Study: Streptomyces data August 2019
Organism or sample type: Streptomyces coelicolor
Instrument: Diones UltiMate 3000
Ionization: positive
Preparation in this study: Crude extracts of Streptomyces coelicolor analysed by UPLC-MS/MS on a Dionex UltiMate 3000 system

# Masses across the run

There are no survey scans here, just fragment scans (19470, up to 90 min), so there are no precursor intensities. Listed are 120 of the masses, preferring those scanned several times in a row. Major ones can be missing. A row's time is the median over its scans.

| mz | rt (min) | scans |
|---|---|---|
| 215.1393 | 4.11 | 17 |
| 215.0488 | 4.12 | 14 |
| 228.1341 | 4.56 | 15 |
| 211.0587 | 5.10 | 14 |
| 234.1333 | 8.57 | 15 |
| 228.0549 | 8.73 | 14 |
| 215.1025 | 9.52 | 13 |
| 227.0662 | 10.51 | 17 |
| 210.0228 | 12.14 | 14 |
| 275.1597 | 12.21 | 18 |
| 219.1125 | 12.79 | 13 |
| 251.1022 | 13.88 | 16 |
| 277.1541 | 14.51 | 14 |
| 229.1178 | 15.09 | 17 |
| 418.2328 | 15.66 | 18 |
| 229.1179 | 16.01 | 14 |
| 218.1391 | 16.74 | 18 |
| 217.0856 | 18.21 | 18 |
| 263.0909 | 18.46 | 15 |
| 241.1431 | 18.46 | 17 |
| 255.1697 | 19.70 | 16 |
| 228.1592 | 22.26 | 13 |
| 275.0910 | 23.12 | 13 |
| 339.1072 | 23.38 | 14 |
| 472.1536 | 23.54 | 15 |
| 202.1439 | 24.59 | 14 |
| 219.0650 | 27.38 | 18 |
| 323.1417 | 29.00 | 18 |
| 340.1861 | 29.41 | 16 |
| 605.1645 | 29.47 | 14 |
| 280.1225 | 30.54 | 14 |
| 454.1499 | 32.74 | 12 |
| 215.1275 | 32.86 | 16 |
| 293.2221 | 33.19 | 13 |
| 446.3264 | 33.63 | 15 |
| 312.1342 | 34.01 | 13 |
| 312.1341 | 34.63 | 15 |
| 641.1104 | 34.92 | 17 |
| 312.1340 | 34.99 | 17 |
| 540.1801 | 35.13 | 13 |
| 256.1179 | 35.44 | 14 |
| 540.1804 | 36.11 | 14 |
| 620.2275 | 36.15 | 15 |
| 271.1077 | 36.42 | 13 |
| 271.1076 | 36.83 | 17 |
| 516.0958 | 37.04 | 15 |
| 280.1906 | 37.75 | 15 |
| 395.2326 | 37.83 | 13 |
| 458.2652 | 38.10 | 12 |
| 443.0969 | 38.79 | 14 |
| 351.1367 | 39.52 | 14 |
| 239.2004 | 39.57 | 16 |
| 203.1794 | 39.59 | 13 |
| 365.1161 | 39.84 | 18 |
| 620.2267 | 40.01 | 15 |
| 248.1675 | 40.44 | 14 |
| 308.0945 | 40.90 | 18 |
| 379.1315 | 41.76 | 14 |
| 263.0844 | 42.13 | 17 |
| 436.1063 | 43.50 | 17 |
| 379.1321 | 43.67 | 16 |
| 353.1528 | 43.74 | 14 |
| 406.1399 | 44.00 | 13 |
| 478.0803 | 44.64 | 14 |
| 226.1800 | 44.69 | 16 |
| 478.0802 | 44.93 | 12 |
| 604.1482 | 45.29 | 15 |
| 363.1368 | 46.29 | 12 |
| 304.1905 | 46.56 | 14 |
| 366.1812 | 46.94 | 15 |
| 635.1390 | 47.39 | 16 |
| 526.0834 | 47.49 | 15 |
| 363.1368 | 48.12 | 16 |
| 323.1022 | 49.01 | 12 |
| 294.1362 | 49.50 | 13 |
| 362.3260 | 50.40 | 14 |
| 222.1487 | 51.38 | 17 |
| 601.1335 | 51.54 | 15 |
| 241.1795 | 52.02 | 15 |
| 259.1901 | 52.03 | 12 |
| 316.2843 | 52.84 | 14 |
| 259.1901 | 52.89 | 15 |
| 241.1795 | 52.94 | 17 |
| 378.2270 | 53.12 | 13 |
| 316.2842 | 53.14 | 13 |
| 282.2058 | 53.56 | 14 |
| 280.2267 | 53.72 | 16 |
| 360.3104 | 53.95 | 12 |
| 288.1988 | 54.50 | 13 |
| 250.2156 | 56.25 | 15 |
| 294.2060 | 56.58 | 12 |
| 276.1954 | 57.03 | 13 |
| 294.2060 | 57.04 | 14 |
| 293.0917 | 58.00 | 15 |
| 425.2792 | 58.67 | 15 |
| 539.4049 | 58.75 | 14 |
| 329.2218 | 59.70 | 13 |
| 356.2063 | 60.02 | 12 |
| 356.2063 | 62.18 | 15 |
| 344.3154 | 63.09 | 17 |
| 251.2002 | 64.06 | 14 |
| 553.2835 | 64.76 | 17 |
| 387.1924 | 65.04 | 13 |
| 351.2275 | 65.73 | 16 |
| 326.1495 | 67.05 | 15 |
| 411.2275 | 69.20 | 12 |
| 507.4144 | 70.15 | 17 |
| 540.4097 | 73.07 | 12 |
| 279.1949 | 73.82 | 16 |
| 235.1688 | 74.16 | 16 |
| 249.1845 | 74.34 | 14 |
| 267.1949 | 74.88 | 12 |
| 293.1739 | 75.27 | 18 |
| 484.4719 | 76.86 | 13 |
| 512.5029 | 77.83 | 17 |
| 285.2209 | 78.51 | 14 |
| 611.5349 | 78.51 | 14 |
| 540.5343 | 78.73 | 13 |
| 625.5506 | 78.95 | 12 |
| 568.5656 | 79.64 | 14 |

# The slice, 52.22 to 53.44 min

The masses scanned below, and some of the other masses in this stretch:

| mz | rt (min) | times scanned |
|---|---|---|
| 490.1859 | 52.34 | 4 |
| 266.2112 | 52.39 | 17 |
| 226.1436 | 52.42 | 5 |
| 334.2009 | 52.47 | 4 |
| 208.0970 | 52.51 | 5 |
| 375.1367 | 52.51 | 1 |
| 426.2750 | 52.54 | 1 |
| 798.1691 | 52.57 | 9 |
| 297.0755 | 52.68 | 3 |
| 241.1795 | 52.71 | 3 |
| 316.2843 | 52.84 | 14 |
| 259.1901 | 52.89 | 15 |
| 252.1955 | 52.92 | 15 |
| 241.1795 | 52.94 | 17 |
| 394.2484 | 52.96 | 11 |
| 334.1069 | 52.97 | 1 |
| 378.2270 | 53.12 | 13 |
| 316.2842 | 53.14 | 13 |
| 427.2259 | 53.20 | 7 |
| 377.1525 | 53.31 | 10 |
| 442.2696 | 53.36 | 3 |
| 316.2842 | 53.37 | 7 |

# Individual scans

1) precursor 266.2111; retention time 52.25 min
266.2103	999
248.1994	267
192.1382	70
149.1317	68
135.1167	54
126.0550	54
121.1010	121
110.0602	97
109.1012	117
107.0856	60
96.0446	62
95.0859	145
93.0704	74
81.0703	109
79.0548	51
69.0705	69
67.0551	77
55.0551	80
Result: The ion is C16H28NO2+. Confidence 1.00.
Peak formulas, by exact mass:
- 55.0551 = C4H7+
- 67.0551 = C5H7+
- 69.0705 = C5H9+
- 79.0548 = C6H7+
- 81.0703 = C6H9+
- 93.0704 = C7H9+
- 95.0859 = C7H11+
- 96.0446 = C5H6NO+
- 107.0856 = C8H11+
- 109.1012 = C8H13+
- 110.0602 = C6H8NO+
- 121.1010 = C9H13+
- 126.0550 = C6H8NO2+
- 135.1167 = C10H15+
- 149.1317 = C11H17+
- 192.1382 = C12H18NO+ (loss of C4H10O)
- 248.1994 = C16H26NO+ (loss of H2O)
- 266.2103 = C16H28NO2+ (precursor)

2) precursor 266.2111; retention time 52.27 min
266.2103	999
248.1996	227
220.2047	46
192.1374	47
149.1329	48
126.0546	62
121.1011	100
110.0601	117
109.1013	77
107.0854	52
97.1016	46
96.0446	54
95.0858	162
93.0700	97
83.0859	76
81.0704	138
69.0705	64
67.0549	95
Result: The ion is C16H28NO2+. Confidence 1.00.
Peak formulas, by exact mass:
- 67.0549 = C5H7+
- 69.0705 = C5H9+
- 81.0704 = C6H9+
- 83.0859 = C6H11+
- 93.0700 = C7H9+
- 95.0858 = C7H11+
- 96.0446 = C5H6NO+
- 97.1016 = C7H13+
- 107.0854 = C8H11+
- 109.1013 = C8H13+
- 110.0601 = C6H8NO+
- 121.1011 = C9H13+
- 126.0546 = C6H8NO2+
- 149.1329 = C11H17+
- 192.1374 = C12H18NO+ (loss of C4H10O)
- 220.2047 = C15H26N+ (loss of CH2O2)
- 248.1996 = C16H26NO+ (loss of H2O)
- 266.2103 = C16H28NO2+ (precursor)

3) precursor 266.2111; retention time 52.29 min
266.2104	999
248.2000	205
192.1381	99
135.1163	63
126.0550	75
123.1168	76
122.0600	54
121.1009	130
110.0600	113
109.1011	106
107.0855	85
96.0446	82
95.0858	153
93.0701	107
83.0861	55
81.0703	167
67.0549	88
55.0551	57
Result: The ion is C16H28NO2+. Confidence 1.00.
Peak formulas, by exact mass:
- 55.0551 = C4H7+
- 67.0549 = C5H7+
- 81.0703 = C6H9+
- 83.0861 = C6H11+
- 93.0701 = C7H9+
- 95.0858 = C7H11+
- 96.0446 = C5H6NO+
- 107.0855 = C8H11+
- 109.1011 = C8H13+
- 110.0600 = C6H8NO+
- 121.1009 = C9H13+
- 122.0600 = C7H8NO+
- 123.1168 = C9H15+
- 126.0550 = C6H8NO2+
- 135.1163 = C10H15+
- 192.1381 = C12H18NO+ (loss of C4H10O)
- 248.2000 = C16H26NO+ (loss of H2O)
- 266.2104 = C16H28NO2+ (precursor)

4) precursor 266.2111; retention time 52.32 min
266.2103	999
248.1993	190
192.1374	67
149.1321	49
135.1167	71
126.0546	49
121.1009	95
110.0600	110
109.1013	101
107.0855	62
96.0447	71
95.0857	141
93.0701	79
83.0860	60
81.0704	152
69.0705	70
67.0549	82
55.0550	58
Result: The ion is C16H28NO2+. Confidence 1.00.
Peak formulas, by exact mass:
- 55.0550 = C4H7+
- 67.0549 = C5H7+
- 69.0705 = C5H9+
- 81.0704 = C6H9+
- 83.0860 = C6H11+
- 93.0701 = C7H9+
- 95.0857 = C7H11+
- 96.0447 = C5H6NO+
- 107.0855 = C8H11+
- 109.1013 = C8H13+
- 110.0600 = C6H8NO+
- 121.1009 = C9H13+
- 126.0546 = C6H8NO2+
- 135.1167 = C10H15+
- 149.1321 = C11H17+
- 192.1374 = C12H18NO+ (loss of C4H10O)
- 248.1993 = C16H26NO+ (loss of H2O)
- 266.2103 = C16H28NO2+ (precursor)

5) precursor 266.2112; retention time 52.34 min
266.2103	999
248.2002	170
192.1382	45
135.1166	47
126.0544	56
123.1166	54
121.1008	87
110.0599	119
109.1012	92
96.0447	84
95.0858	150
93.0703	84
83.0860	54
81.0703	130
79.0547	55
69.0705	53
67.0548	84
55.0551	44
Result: The ion is C16H28NO2+. Confidence 1.00.
Peak formulas, by exact mass:
- 55.0551 = C4H7+
- 67.0548 = C5H7+
- 69.0705 = C5H9+
- 79.0547 = C6H7+
- 81.0703 = C6H9+
- 83.0860 = C6H11+
- 93.0703 = C7H9+
- 95.0858 = C7H11+
- 96.0447 = C5H6NO+
- 109.1012 = C8H13+
- 110.0599 = C6H8NO+
- 121.1008 = C9H13+
- 123.1166 = C9H15+
- 126.0544 = C6H8NO2+
- 135.1166 = C10H15+
- 192.1382 = C12H18NO+ (loss of C4H10O)
- 248.2002 = C16H26NO+ (loss of H2O)
- 266.2103 = C16H28NO2+ (precursor)

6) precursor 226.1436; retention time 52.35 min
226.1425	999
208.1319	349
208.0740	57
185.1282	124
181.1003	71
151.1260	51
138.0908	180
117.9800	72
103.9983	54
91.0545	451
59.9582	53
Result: Ion formula probably C12H20NO3+. The call may need more than this one scan. Confidence 0.80.
Peak formulas, by exact mass:
- 91.0545 = C7H7+
- 138.0908 = C8H12NO+ (loss of C4H8O2)
- 208.1319 = C12H18NO2+ (loss of H2O)
- 226.1425 = C12H20NO3+ (precursor)

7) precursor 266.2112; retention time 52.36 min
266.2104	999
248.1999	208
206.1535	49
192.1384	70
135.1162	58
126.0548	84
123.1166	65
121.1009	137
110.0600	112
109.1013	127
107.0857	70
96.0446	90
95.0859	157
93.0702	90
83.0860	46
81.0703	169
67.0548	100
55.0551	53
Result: The ion is C16H28NO2+. Confidence 1.00.
Peak formulas, by exact mass:
- 55.0551 = C4H7+
- 67.0548 = C5H7+
- 81.0703 = C6H9+
- 83.0860 = C6H11+
- 93.0702 = C7H9+
- 95.0859 = C7H11+
- 96.0446 = C5H6NO+
- 107.0857 = C8H11+
- 109.1013 = C8H13+
- 110.0600 = C6H8NO+
- 121.1009 = C9H13+
- 123.1166 = C9H15+
- 126.0548 = C6H8NO2+
- 135.1162 = C10H15+
- 192.1384 = C12H18NO+ (loss of C4H10O)
- 206.1535 = C13H20NO+ (loss of C3H8O)
- 248.1999 = C16H26NO+ (loss of H2O)
- 266.2104 = C16H28NO2+ (precursor)

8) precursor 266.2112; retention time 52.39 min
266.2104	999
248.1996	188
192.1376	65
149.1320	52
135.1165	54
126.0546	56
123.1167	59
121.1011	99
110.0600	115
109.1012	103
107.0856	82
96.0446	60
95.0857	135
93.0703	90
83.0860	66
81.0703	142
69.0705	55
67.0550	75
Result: The ion is C16H28NO2+. Confidence 1.00.
Peak formulas, by exact mass:
- 67.0550 = C5H7+
- 69.0705 = C5H9+
- 81.0703 = C6H9+
- 83.0860 = C6H11+
- 93.0703 = C7H9+
- 95.0857 = C7H11+
- 96.0446 = C5H6NO+
- 107.0856 = C8H11+
- 109.1012 = C8H13+
- 110.0600 = C6H8NO+
- 121.1011 = C9H13+
- 123.1167 = C9H15+
- 126.0546 = C6H8NO2+
- 135.1165 = C10H15+
- 149.1320 = C11H17+
- 192.1376 = C12H18NO+ (loss of C4H10O)
- 248.1996 = C16H26NO+ (loss of H2O)
- 266.2104 = C16H28NO2+ (precursor)

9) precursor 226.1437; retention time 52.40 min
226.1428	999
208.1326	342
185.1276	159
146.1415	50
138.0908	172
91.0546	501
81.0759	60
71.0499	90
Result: C12H20NO3+; most likely C12H19NO3 as [M+H]+. No structure assigned. Confidence 0.89.
Peak formulas, by exact mass:
- 71.0499 = C4H7O+
- 91.0546 = C7H7+
- 138.0908 = C8H12NO+ (loss of C4H8O2)
- 208.1326 = C12H18NO2+ (loss of H2O)
- 226.1428 = C12H20NO3+ (precursor)

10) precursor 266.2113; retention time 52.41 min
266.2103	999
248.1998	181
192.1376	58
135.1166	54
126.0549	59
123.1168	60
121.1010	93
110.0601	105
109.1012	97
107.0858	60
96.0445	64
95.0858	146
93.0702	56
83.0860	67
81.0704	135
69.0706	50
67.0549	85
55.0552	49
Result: The ion is C16H28NO2+. Confidence 1.00.
Peak formulas, by exact mass:
- 67.0549 = C5H7+
- 69.0706 = C5H9+
- 81.0704 = C6H9+
- 83.0860 = C6H11+
- 93.0702 = C7H9+
- 95.0858 = C7H11+
- 96.0445 = C5H6NO+
- 107.0858 = C8H11+
- 109.1012 = C8H13+
- 110.0601 = C6H8NO+
- 121.1010 = C9H13+
- 123.1168 = C9H15+
- 126.0549 = C6H8NO2+
- 135.1166 = C10H15+
- 192.1376 = C12H18NO+ (loss of C4H10O)
- 248.1998 = C16H26NO+ (loss of H2O)
- 266.2103 = C16H28NO2+ (precursor)

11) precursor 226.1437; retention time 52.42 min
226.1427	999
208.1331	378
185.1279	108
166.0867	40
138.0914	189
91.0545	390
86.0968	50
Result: C12H20NO3+; most likely C12H19NO3 as [M+H]+. No structure assigned. Confidence 0.89.
Peak formulas, by exact mass:
- 86.0968 = C5H12N+
- 91.0545 = C7H7+
- 138.0914 = C8H12NO+ (loss of C4H8O2)
- 166.0867 = C9H12NO2+ (loss of C3H8O)
- 208.1331 = C12H18NO2+ (loss of H2O)
- 226.1427 = C12H20NO3+ (precursor)

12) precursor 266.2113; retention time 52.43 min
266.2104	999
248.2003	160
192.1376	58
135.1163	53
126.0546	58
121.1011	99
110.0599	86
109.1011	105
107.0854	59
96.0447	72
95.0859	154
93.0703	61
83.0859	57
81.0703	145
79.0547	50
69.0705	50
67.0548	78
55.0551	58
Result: The ion is C16H28NO2+. Confidence 1.00.
Peak formulas, by exact mass:
- 55.0551 = C4H7+
- 67.0548 = C5H7+
- 69.0705 = C5H9+
- 79.0547 = C6H7+
- 81.0703 = C6H9+
- 83.0859 = C6H11+
- 93.0703 = C7H9+
- 95.0859 = C7H11+
- 96.0447 = C5H6NO+
- 107.0854 = C8H11+
- 109.1011 = C8H13+
- 110.0599 = C6H8NO+
- 121.1011 = C9H13+
- 126.0546 = C6H8NO2+
- 135.1163 = C10H15+
- 192.1376 = C12H18NO+ (loss of C4H10O)
- 248.2003 = C16H26NO+ (loss of H2O)
- 266.2104 = C16H28NO2+ (precursor)

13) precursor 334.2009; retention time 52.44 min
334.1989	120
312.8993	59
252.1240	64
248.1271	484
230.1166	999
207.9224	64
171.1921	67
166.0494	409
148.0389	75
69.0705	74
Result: C19H28NO4+; most likely C19H27NO4 as [M+H]+. No structure assigned. Confidence 0.84. Likely class: Benzene and substituted derivatives.
Peak formulas, by exact mass:
- 69.0705 = C5H9+
- 148.0389 = C8H6NO2+
- 166.0494 = C8H8NO3+
- 230.1166 = C14H16NO2+
- 248.1271 = C14H18NO3+ (loss of C5H10O)
- 252.1240 = C13H18NO4+ (loss of C6H10)
- 334.1989 = C19H28NO4+ (precursor)

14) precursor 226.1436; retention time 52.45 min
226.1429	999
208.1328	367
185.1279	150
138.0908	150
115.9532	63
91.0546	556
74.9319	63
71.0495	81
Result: C12H20NO3+; most likely C12H19NO3 as [M+H]+. No structure assigned. Confidence 0.89.
Peak formulas, by exact mass:
- 71.0495 = C4H7O+
- 91.0546 = C7H7+
- 138.0908 = C8H12NO+ (loss of C4H8O2)
- 208.1328 = C12H18NO2+ (loss of H2O)
- 226.1429 = C12H20NO3+ (precursor)

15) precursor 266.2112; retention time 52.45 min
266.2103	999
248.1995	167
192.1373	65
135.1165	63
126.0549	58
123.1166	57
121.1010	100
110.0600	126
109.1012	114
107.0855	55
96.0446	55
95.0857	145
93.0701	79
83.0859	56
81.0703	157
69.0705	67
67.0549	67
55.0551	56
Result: The ion is C16H28NO2+. Confidence 1.00.
Peak formulas, by exact mass:
- 55.0551 = C4H7+
- 67.0549 = C5H7+
- 69.0705 = C5H9+
- 81.0703 = C6H9+
- 83.0859 = C6H11+
- 93.0701 = C7H9+
- 95.0857 = C7H11+
- 96.0446 = C5H6NO+
- 107.0855 = C8H11+
- 109.1012 = C8H13+
- 110.0600 = C6H8NO+
- 121.1010 = C9H13+
- 123.1166 = C9H15+
- 126.0549 = C6H8NO2+
- 135.1165 = C10H15+
- 192.1373 = C12H18NO+ (loss of C4H10O)
- 248.1995 = C16H26NO+ (loss of H2O)
- 266.2103 = C16H28NO2+ (precursor)

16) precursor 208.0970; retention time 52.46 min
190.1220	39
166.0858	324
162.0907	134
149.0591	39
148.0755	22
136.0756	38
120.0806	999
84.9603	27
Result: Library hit: N-acetylphenylalanine; C11H13NO3; [M+H]+; CC(=O)NC(Cc1ccccc1)C(=O)O.
Peak formulas, by exact mass:
- 120.0806 = C8H10N+ phenylalanine immonium
- 149.0591 = C9H9O2+ from *C(Cc1ccccc1)C(=O)O
- 162.0907 = C10H12NO+ (loss of CH2O2)
- 166.0858 = C9H12NO2+ (loss of C2H2O)

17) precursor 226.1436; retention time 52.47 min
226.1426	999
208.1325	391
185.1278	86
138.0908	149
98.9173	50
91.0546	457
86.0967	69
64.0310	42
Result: C12H20NO3+; most likely C12H19NO3 as [M+H]+. No structure assigned. Confidence 0.89.
Peak formulas, by exact mass:
- 86.0967 = C5H12N+
- 91.0546 = C7H7+
- 138.0908 = C8H12NO+ (loss of C4H8O2)
- 208.1325 = C12H18NO2+ (loss of H2O)
- 226.1426 = C12H20NO3+ (precursor)

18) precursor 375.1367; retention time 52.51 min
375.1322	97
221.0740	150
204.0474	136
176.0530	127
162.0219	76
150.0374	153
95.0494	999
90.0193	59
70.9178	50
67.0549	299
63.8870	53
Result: Ion formula probably C19H23N2O4S+. Confidence 0.61.
Peak formulas, by exact mass:
- 67.0549 = C5H7+
- 90.0193 = C2H4NO3+
- 95.0494 = C6H7O+
- 150.0374 = C8H8NS+
- 162.0219 = C5H8NO3S+
- 176.0530 = C10H10NS+
- 204.0474 = C11H10NOS+
- 221.0740 = C11H13N2OS+
- 375.1322 = C19H23N2O4S+ (precursor)

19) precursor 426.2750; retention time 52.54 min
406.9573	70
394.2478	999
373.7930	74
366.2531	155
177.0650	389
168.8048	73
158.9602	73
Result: Precursor loses CH4O to 394.2478, C2H4O2 to 366.2531. Formula candidates: C25H36N3O3+ 0.21.

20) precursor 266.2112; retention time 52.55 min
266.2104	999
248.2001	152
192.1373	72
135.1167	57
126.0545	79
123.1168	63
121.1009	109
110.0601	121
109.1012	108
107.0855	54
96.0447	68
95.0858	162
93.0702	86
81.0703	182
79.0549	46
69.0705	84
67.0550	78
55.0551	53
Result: The ion is C16H28NO2+. Confidence 1.00.
Peak formulas, by exact mass:
- 55.0551 = C4H7+
- 67.0550 = C5H7+
- 69.0705 = C5H9+
- 79.0549 = C6H7+
- 81.0703 = C6H9+
- 93.0702 = C7H9+
- 95.0858 = C7H11+
- 96.0447 = C5H6NO+
- 107.0855 = C8H11+
- 109.1012 = C8H13+
- 110.0601 = C6H8NO+
- 121.1009 = C9H13+
- 123.1168 = C9H15+
- 126.0545 = C6H8NO2+
- 135.1167 = C10H15+
- 192.1373 = C12H18NO+ (loss of C4H10O)
- 248.2001 = C16H26NO+ (loss of H2O)
- 266.2104 = C16H28NO2+ (precursor)

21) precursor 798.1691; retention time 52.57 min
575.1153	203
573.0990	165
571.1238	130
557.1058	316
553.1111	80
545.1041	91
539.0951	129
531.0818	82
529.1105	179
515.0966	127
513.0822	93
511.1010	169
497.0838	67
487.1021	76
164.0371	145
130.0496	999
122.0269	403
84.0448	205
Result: Ion formula probably C37H36NO17S+. Confidence 0.81.
Peak formulas, by exact mass:
- 84.0448 = C4H6NO+
- 122.0269 = C3H8NO2S+
- 130.0496 = C5H8NO3+
- 164.0371 = C5H10NO3S+
- 497.0838 = C28H17O9+
- 529.1105 = C29H21O10+
- 545.1041 = C29H21O11+

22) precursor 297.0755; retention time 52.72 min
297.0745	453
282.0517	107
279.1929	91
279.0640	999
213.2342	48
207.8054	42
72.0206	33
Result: C17H13O5+; most likely C17H12O5 as [M+H]+. No structure assigned. Confidence 0.87.
Peak formulas, by exact mass:
- 279.0640 = C17H11O4+ (loss of H2O)
- 282.0517 = C16H10O5+•
- 297.0745 = C17H13O5+ (precursor)

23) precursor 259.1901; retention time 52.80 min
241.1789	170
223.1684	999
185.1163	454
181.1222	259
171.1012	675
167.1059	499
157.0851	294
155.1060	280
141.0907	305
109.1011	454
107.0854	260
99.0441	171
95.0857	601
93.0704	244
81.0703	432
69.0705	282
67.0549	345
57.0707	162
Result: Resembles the [M+H]+ spectrum of FA 14:1 (m/z 227.2006); the precursor differs by +O2. Likely C14H26O4, observed as [M+H]+. The formula is firmer than the structure.
Peak formulas, by exact mass:
- 57.0707 = C4H9+
- 67.0549 = C5H7+
- 69.0705 = C5H9+
- 81.0703 = C6H9+
- 93.0704 = C7H9+
- 95.0857 = C7H11+
- 99.0441 = C5H7O2+
- 107.0854 = C8H11+
- 109.1011 = C8H13+
- 141.0907 = C8H13O2+
- 155.1060 = C9H15O2+
- 157.0851 = C8H13O3+
- 171.1012 = C9H15O3+ (loss of C5H12O)
- 181.1222 = C11H17O2+
- 185.1163 = C10H17O3+ (loss of C4H10O)
- 223.1684 = C14H23O2+ (loss of 2 H2O)
- 241.1789 = C14H25O3+ (loss of H2O)

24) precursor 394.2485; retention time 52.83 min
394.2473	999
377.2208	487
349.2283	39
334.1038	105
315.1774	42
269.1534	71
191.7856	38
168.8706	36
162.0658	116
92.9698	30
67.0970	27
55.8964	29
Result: The ion is C24H32N3O2+. A better scan would help confirm this. Confidence 0.96.
Peak formulas, by exact mass:
- 162.0658 = C8H8N3O+
- 269.1534 = C18H21O2+
- 349.2283 = C23H29N2O+ (loss of CH3NO)
- 377.2208 = C24H29N2O2+ (loss of NH3)
- 394.2473 = C24H32N3O2+ (precursor)

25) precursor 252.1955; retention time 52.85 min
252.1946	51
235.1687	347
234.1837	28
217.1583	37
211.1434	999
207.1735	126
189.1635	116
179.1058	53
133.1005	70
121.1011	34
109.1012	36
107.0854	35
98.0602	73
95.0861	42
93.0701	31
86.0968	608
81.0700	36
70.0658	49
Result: The ion is C15H26NO2+. Confidence 1.00.
Peak formulas, by exact mass:
- 70.0658 = C4H8N+
- 86.0968 = C5H12N+
- 95.0861 = C7H11+
- 98.0602 = C5H8NO+
- 133.1005 = C10H13+
- 179.1058 = C11H15O2+ (loss of C4H11N)
- 189.1635 = C14H21+ (loss of CH5NO2)
- 207.1735 = C14H23O+ (loss of CH3NO)
- 235.1687 = C15H23O2+ (loss of NH3)
- 252.1946 = C15H26NO2+ (precursor)

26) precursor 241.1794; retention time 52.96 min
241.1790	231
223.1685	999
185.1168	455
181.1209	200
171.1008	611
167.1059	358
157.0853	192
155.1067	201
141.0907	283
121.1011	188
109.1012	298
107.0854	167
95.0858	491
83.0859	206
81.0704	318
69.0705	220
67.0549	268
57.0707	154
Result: Elutes with scan 23, and the two masses fit one molecule, C14H26O4, as [M+H]+ there and [M+H-H2O]+ here. The ion is then C14H25O3+.
Peak formulas, by exact mass:
- 57.0707 = C4H9+
- 67.0549 = C5H7+
- 69.0705 = C5H9+
- 81.0704 = C6H9+
- 83.0859 = C6H11+
- 95.0858 = C7H11+
- 107.0854 = C8H11+
- 109.1012 = C8H13+
- 121.1011 = C9H13+
- 141.0907 = C8H13O2+
- 155.1067 = C9H15O2+ (loss of C5H10O)
- 157.0853 = C8H13O3+ (loss of C6H12)
- 167.1059 = C10H15O2+ (loss of C4H10O)
- 171.1008 = C9H15O3+ (loss of C5H10)
- 181.1209 = C11H17O2+ (loss of C3H8O)
- 185.1168 = C10H17O3+ (loss of C4H8)
- 223.1685 = C14H23O2+ (loss of H2O)
- 241.1790 = C14H25O3+ (precursor)

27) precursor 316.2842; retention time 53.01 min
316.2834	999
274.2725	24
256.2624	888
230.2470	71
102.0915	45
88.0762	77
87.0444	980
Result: Tentatively 2-[dodecyl(2-hydroxyethyl)amino]ethyl acetate, CCCCCCCCCCCCN(CCO)CCOC(C)=O or a related isomer (C18H37NO3, [M+H]+). Confidence 0.59.
Peak formulas, by exact mass:
- 87.0444 = C4H7O2+
- 88.0762 = C4H10NO+
- 102.0915 = C5H12NO+
- 230.2470 = C14H32NO+ (loss of C4H6O2)
- 256.2624 = C16H34NO+ (loss of C2H4O2)
- 316.2834 = C18H38NO3+ (precursor)

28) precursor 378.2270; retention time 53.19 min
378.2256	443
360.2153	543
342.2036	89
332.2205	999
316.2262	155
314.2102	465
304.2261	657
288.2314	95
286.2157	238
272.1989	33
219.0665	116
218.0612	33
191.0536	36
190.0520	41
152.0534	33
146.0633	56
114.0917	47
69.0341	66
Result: C21H32NO5+; most likely C21H31NO5 as [M+H]+. No structure assigned. Confidence 0.88.
Peak formulas, by exact mass:
- 69.0341 = C4H5O+
- 114.0917 = C6H12NO+
- 286.2157 = C19H28NO+ (loss of C2H4O4)
- 288.2314 = C19H30NO+ (loss of C2H2O4)
- 304.2261 = C19H30NO2+ (loss of C2H2O3)
- 314.2102 = C20H28NO2+ (loss of CH2O2 + H2O)
- 316.2262 = C20H30NO2+ (loss of CH2O3)
- 332.2205 = C20H30NO3+ (loss of CH2O2)
- 342.2036 = C21H28NO3+ (loss of 2 H2O)
- 360.2153 = C21H30NO4+ (loss of H2O)
- 378.2256 = C21H32NO5+ (precursor)

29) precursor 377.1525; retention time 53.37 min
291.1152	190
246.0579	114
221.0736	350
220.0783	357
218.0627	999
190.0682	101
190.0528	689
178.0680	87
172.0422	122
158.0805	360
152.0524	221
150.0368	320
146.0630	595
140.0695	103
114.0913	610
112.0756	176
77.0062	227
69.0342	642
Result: Ion formula probably C19H25N2O4S+. Confidence 0.72.
Peak formulas, by exact mass:
- 69.0342 = C4H5O+
- 77.0062 = C2H5OS+
- 112.0756 = C6H10NO+
- 114.0913 = C6H12NO+
- 140.0695 = C7H10NO2+
- 146.0630 = C6H12NOS+
- 150.0368 = C8H8NS+
- 152.0524 = C8H10NS+
- 158.0805 = C7H12NO3+
- 172.0422 = C7H10NO2S+
- 178.0680 = C10H12NS+
- 190.0528 = C7H12NO3S+
- 190.0682 = C11H12NS+
- 218.0627 = C12H12NOS+
- 220.0783 = C12H14NOS+
- 221.0736 = C11H13N2OS+
- 246.0579 = C13H12NO2S+
- 291.1152 = C15H19N2O2S+ (loss of C4H6O2)

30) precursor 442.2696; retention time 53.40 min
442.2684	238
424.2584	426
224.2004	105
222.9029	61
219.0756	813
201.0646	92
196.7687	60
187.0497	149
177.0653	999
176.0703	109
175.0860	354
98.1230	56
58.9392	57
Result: Ion formula probably C25H36N3O4+. Confidence 0.81.
Peak formulas, by exact mass:
- 175.0860 = C10H11N2O+
- 176.0703 = C10H10NO2+
- 177.0653 = C9H9N2O2+
- 187.0497 = C10H7N2O2+
- 201.0646 = C11H9N2O2+
- 219.0756 = C11H11N2O3+
- 224.2004 = C14H26NO+
- 424.2584 = C25H34N3O3+ (loss of H2O)
- 442.2684 = C25H36N3O4+ (precursor)

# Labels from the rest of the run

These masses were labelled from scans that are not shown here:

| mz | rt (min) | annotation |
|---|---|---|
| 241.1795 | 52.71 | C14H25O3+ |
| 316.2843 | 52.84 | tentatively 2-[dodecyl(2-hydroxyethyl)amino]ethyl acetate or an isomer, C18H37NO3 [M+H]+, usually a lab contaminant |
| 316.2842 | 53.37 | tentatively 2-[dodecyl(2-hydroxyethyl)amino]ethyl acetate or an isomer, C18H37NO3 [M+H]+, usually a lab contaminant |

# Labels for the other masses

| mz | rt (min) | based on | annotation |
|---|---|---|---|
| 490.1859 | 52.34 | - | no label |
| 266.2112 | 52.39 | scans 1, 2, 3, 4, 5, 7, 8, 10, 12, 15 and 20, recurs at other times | C16H28NO2+ (perhaps background, or a peak's tail) |
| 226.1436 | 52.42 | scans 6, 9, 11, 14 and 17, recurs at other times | probably C12H19NO3 [M+H]+ (perhaps background, or a peak's tail) |
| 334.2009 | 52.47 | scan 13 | probably C19H27NO4 [M+H]+ |
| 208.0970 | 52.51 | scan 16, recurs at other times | putatively N-acetylphenylalanine, C11H13NO3 [M+H]+ (perhaps background, or a peak's tail) |
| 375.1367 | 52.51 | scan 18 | tentatively C19H23N2O4S+ |
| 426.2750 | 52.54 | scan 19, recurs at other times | no label (perhaps background, or a peak's tail) |
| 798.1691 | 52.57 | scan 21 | tentatively C37H36NO17S+ |
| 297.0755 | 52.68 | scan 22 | probably C17H12O5 [M+H]+ |
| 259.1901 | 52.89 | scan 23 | probably C14H26O4 [M+H]+ |
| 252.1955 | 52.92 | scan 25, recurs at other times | C15H26NO2+ (perhaps background, or a peak's tail) |
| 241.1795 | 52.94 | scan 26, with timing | probably [M+H-H2O]+ of the molecule that gives 259.1901 (C14H26O4) |
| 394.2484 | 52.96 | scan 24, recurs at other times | probably C24H32N3O2+ (perhaps background, or a peak's tail) |
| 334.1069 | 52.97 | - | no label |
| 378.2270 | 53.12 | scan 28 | probably C21H31NO5 [M+H]+ |
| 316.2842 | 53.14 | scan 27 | tentatively 2-[dodecyl(2-hydroxyethyl)amino]ethyl acetate or an isomer, C18H37NO3 [M+H]+, usually a lab contaminant |
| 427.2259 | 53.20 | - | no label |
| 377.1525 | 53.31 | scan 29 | tentatively C19H25N2O4S+ |
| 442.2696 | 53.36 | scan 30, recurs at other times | tentatively C25H36N3O4+ (perhaps background, or a peak's tail) |

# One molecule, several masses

- At 52.89 min, 2 masses probably come from one molecule, C14H26O4: 259.1901 [M+H]+ and 241.1795 [M+H-H2O]+.